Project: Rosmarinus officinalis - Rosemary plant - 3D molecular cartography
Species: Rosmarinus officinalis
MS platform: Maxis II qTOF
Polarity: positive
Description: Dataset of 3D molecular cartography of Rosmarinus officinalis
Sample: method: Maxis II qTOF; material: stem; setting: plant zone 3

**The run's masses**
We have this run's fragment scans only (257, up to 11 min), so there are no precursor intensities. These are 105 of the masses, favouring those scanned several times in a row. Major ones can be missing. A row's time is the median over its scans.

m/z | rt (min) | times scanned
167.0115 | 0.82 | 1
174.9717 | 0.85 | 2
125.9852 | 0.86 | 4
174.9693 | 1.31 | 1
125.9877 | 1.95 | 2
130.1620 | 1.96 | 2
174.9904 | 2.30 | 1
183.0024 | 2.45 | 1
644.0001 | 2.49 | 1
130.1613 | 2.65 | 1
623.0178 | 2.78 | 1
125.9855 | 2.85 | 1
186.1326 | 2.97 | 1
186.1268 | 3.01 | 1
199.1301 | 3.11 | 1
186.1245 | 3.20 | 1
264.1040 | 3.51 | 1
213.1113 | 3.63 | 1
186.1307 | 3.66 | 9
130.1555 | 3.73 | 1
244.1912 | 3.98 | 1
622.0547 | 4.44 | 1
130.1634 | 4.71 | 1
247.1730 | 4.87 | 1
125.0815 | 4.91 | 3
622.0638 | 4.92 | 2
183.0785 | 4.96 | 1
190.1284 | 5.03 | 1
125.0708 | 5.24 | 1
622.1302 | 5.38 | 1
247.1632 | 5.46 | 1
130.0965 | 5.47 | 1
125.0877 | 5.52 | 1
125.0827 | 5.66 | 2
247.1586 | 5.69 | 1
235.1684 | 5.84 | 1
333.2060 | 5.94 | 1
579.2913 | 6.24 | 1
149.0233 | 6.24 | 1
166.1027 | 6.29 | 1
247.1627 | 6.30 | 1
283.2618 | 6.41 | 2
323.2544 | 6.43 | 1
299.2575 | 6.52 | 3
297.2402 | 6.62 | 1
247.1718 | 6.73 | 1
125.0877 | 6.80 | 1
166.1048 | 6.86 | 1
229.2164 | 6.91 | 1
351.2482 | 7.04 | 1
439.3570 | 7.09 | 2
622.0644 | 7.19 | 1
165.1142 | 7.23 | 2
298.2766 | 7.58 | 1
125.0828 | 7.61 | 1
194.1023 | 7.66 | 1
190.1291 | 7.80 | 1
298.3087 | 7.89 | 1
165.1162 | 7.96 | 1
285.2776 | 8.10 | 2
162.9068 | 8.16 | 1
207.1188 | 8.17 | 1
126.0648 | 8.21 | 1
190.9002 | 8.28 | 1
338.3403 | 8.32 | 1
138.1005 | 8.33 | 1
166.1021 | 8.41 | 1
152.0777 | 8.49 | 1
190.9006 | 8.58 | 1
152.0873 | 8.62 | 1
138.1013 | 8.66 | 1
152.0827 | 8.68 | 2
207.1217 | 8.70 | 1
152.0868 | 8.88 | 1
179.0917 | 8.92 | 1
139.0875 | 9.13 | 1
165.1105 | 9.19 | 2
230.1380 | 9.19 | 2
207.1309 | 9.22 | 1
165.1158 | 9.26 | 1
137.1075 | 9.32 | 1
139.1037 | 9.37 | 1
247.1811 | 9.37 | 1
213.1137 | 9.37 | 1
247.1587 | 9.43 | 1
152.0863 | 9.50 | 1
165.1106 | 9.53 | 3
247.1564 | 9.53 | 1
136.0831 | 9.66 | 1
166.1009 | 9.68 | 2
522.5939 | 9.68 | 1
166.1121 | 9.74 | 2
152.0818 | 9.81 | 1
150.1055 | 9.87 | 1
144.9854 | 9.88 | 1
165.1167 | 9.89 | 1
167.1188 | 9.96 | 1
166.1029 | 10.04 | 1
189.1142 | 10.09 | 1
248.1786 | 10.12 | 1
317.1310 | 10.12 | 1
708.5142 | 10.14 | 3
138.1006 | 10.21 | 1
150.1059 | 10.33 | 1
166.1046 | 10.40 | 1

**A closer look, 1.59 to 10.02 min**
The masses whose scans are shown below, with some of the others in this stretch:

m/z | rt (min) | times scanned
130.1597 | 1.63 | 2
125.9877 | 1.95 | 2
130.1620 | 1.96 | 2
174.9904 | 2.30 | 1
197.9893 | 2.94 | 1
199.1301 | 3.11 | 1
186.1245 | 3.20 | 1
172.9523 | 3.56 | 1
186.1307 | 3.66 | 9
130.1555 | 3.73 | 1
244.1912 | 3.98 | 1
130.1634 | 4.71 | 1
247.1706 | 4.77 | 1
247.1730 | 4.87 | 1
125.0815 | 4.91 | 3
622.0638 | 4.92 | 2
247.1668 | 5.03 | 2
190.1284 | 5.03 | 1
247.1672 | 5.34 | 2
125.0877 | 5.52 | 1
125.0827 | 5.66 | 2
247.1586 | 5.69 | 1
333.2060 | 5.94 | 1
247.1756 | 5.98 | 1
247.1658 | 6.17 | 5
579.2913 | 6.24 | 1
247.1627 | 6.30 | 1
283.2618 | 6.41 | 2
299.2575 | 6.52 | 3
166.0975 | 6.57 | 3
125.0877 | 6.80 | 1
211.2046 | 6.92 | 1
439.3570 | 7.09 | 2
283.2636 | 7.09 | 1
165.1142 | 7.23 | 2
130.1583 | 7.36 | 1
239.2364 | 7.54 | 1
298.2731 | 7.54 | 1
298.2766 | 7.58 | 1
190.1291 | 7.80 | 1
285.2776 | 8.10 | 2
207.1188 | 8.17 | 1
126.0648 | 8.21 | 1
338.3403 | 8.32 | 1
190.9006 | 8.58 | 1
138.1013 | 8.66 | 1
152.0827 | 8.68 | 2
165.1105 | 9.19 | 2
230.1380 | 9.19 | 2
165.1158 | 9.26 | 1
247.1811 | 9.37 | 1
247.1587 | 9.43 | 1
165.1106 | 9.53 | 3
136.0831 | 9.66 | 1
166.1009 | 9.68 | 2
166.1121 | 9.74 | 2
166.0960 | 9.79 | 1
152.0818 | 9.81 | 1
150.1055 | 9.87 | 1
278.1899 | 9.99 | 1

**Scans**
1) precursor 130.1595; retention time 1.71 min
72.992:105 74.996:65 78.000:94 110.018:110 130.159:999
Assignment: Ion formula probably C8H20N+.

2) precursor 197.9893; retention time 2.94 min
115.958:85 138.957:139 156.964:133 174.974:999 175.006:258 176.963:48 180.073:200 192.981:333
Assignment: Reads as inorganic or metal-containing ion. Estimated probability 0.80.

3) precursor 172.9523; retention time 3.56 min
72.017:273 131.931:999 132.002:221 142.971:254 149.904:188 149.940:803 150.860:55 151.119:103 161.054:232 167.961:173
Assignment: Reads as inorganic or metal-containing ion. Estimated probability 0.80.

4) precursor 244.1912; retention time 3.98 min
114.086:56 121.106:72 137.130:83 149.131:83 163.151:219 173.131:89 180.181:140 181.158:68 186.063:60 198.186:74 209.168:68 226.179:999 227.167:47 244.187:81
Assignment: Likely N-Undecanoylglycine, CCCCCCCCCCC(=O)NCC(=O)O or a close isomer (C13H25NO3, [M+H]+). This scan alone may not settle the call. Estimated probability 0.71.
Fragment ions: 149.131 C11H17+; 173.131 C13H17+; 181.158 C12H21O+ loss of CH5NO2; 198.186 C12H24NO+ loss of CH2O2; 226.179 C13H24NO2+ loss of H2O; 244.187 C13H26NO3+ (precursor)
Candidates for C13H25NO3 [M+H]+, with the chance of each: 0.47 N-Undecanoylglycine, CCCCCCCCCCC(=O)NCC(=O)O; 0.53 other

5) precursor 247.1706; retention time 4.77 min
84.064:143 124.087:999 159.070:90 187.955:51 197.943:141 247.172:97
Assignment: The ion at 124.087 would be the monomer if this is a proton-bound dimer. Formula candidates: C16H23O2+, score 0.17. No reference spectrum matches.

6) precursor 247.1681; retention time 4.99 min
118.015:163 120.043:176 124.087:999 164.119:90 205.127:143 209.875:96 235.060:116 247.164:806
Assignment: Ion formula probably C12H19N6+. This scan alone may not settle the call. Estimated probability 0.65.
Fragment ions: 120.043 C5H4N4+•; 124.087 C6H10N3+; 247.164 C12H19N6+ (precursor)

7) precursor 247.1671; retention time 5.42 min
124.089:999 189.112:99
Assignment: Ion formula probably C16H23O2+. This scan alone may not settle the call. Estimated probability 0.57.

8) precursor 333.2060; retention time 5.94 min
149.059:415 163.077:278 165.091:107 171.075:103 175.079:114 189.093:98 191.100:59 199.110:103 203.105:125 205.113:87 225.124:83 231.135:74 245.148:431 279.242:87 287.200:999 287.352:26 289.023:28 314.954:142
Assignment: Composition C20H29O4+; not identified further. Another ion of the same compound would help confirm this. Estimated probability 0.95.
Fragment ions: 149.059 C9H9O2+; 165.091 C10H13O2+; 199.110 C14H15O+; 203.105 C13H15O2+; 287.200 C19H27O2+ loss of CH2O2

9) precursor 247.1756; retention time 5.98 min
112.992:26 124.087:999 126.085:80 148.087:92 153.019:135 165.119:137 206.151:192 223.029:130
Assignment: Formula candidates: C10H23N4O3+, score 0.12. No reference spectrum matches.

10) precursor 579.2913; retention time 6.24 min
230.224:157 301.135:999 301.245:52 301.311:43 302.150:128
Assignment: Ion formula probably C32H44NaO8+. Another ion of the same compound would help confirm this. Much of the strong signal is not assigned to this ion.

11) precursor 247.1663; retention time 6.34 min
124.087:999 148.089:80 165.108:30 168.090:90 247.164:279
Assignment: Composition C12H19N6+; not identified further. Estimated probability 0.98.
Fragment ions: 124.087 C6H10N3+; 247.164 C12H19N6+ (precursor)

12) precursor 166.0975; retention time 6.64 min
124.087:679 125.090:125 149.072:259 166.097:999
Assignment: Likely formula C8H11N3O ([M+H]+, ion C8H12N3O+). Estimated probability 0.93.
Fragment ions: 124.087 C6H10N3+ loss of C2H2O; 149.072 C8H9N2O+ loss of NH3; 166.097 C8H12N3O+ (precursor)
Candidates for C8H11N3O [M+H]+, with the chance of each: 0.09 CC(=O)Nc1nc(N)ccc1C (in silico); 0.03 CC(=O)Nc1cc(C)cc(N)n1 (in silico); 0.03 CC(=O)Nc1ccc(C)c(N)n1 (in silico); 0.85 other

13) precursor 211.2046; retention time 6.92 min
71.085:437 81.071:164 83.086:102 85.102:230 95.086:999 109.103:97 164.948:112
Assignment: Composition C14H27O+; not identified further. Estimated probability 1.00.
Fragment ions: 71.085 C5H11+; 81.071 C6H9+; 83.086 C6H11+; 95.086 C7H11+
Candidates for C14H28O2 [M+H-H2O]+, with the chance of each: 0.12 1-hydroxytetradecan-4-one, CCCCCCCCCCC(=O)CCCO; 0.11 Myristic acid, CCCCCCCCCCCCCC(=O)O; 0.10 2-hydroxytetradecan-5-one, CCCCCCCCCC(=O)CCC(C)O; 0.67 other

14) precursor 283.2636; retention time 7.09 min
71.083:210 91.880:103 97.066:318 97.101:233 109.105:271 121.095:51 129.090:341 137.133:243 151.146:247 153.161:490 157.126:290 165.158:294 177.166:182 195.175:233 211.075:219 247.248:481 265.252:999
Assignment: Tentatively the lipid FA 18:1 (C18H34O2, [M+H]+).

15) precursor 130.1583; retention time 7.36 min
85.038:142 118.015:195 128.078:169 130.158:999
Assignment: Ion formula probably C8H20N+.

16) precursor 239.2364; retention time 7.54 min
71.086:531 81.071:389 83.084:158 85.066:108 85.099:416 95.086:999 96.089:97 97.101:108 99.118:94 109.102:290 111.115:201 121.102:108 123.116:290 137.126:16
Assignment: Composition C16H31O+; not identified further. Estimated probability 1.00.
Fragment ions: 71.086 C5H11+; 81.071 C6H9+; 83.084 C6H11+; 85.066 C5H9O+; 95.086 C7H11+; 97.101 C7H13+; 99.118 C7H15+; 121.102 C9H13+; 123.116 C9H15+

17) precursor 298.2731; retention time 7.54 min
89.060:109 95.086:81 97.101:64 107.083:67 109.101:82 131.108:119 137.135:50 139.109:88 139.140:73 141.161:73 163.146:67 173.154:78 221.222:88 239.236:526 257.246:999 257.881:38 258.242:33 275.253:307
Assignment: Composition C18H36NO2+; not identified further. Estimated probability 0.95.
Fragment ions: 95.086 C7H11+; 97.101 C7H13+; 109.101 C8H13+; 173.154 C10H21O2+; 239.236 C16H31O+ loss of C2H5NO; 257.246 C16H33O2+ loss of C2H3N

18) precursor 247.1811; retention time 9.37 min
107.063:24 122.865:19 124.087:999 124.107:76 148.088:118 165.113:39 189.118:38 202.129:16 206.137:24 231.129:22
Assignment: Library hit: c1ccccc1C=CCNCCCCNC(C)=O; C15H22N2O; [M+H]+.
Fragment ions: 148.088 C10H12O+•

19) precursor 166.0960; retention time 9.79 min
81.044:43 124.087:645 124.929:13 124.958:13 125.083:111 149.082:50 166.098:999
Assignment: Likely formula C8H11N3O ([M+H]+, ion C8H12N3O+). Estimated probability 0.97. Class: Organonitrogen compounds.
Fragment ions: 81.044 C4H5N2+ loss of C4H7NO; 124.087 C6H10N3+ loss of C2H2O; 166.098 C8H12N3O+ (precursor)
Candidates for C8H11N3O [M+H]+, with the chance of each: 0.08 N-(2,5-dimethylpyrimidin-4-yl)acetamide, CC(=O)Nc1nc(C)ncc1C (in silico); 0.06 N-(2,6-dimethylpyrimidin-4-yl)acetamide, CC(=O)Nc1cc(C)nc(C)n1 (in silico); 0.06 N-(4,6-dimethylpyrimidin-2-yl)acetamide, CC(=O)Nc1nc(C)cc(C)n1; 0.80 other

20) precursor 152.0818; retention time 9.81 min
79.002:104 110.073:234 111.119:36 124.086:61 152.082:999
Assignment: Likely formula C7H9N3O ([M+H]+, ion C7H10N3O+).

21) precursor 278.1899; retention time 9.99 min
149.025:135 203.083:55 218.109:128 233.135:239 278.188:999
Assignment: Composition C20H24N+; not identified further.

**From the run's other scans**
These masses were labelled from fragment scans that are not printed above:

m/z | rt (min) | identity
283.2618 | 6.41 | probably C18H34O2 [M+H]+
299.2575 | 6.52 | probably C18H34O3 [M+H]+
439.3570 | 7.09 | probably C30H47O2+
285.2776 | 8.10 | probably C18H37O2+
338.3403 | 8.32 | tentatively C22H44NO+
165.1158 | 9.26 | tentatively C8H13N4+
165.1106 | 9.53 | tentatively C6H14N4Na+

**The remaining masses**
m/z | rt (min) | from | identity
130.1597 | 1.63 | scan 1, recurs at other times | tentatively C8H20N+ (perhaps background, or a peak's tail)
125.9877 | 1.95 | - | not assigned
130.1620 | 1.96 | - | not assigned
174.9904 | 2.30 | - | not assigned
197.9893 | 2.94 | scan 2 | probably an inorganic or metal-containing ion
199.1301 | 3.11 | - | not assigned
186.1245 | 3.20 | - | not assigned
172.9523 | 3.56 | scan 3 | probably an inorganic or metal-containing ion
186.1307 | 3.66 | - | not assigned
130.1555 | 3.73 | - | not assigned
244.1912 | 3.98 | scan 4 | likely N-Undecanoylglycine or an isomer, C13H25NO3 [M+H]+
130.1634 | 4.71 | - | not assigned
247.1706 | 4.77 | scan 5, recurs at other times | not assigned (perhaps background, or a peak's tail)
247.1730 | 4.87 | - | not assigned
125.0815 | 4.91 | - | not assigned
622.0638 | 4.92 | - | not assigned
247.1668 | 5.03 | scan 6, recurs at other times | tentatively C12H19N6+ (perhaps background, or a peak's tail)
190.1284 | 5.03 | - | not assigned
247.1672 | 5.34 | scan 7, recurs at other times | tentatively C16H23O2+ (perhaps background, or a peak's tail)
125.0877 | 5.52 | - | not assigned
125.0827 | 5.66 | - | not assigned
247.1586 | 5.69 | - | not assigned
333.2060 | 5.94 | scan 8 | probably C20H29O4+
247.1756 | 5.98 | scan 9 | not assigned
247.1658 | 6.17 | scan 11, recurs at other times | C12H19N6+ (perhaps background, or a peak's tail)
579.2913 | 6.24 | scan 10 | tentatively C32H44NaO8+ (the spectrum may be mixed)
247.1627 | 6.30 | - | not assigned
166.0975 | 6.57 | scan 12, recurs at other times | probably C8H11N3O [M+H]+ (perhaps background, or a peak's tail)
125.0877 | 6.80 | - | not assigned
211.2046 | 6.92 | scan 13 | C14H27O+
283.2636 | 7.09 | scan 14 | tentatively FA 18:1, C18H34O2 [M+H]+
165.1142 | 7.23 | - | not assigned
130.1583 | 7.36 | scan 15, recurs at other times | tentatively C8H20N+ (perhaps background, or a peak's tail)
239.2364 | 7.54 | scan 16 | C16H31O+
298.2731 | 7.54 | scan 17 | C18H36NO2+
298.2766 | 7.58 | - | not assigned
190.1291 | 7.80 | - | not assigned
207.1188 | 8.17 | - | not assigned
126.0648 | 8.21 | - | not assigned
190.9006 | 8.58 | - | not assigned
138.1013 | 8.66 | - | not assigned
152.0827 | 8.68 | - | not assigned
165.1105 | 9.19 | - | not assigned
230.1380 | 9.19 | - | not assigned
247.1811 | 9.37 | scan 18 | putatively CC(=O)NCCCCNCC=Cc1ccccc1, C15H22N2O [M+H]+
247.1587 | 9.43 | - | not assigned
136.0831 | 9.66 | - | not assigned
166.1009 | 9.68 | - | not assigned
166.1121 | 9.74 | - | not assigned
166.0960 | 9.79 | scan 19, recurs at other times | probably C8H11N3O [M+H]+ (perhaps background, or a peak's tail)
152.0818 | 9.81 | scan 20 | probably C7H9N3O [M+H]+
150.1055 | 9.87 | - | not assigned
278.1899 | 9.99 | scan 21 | probably C20H24N+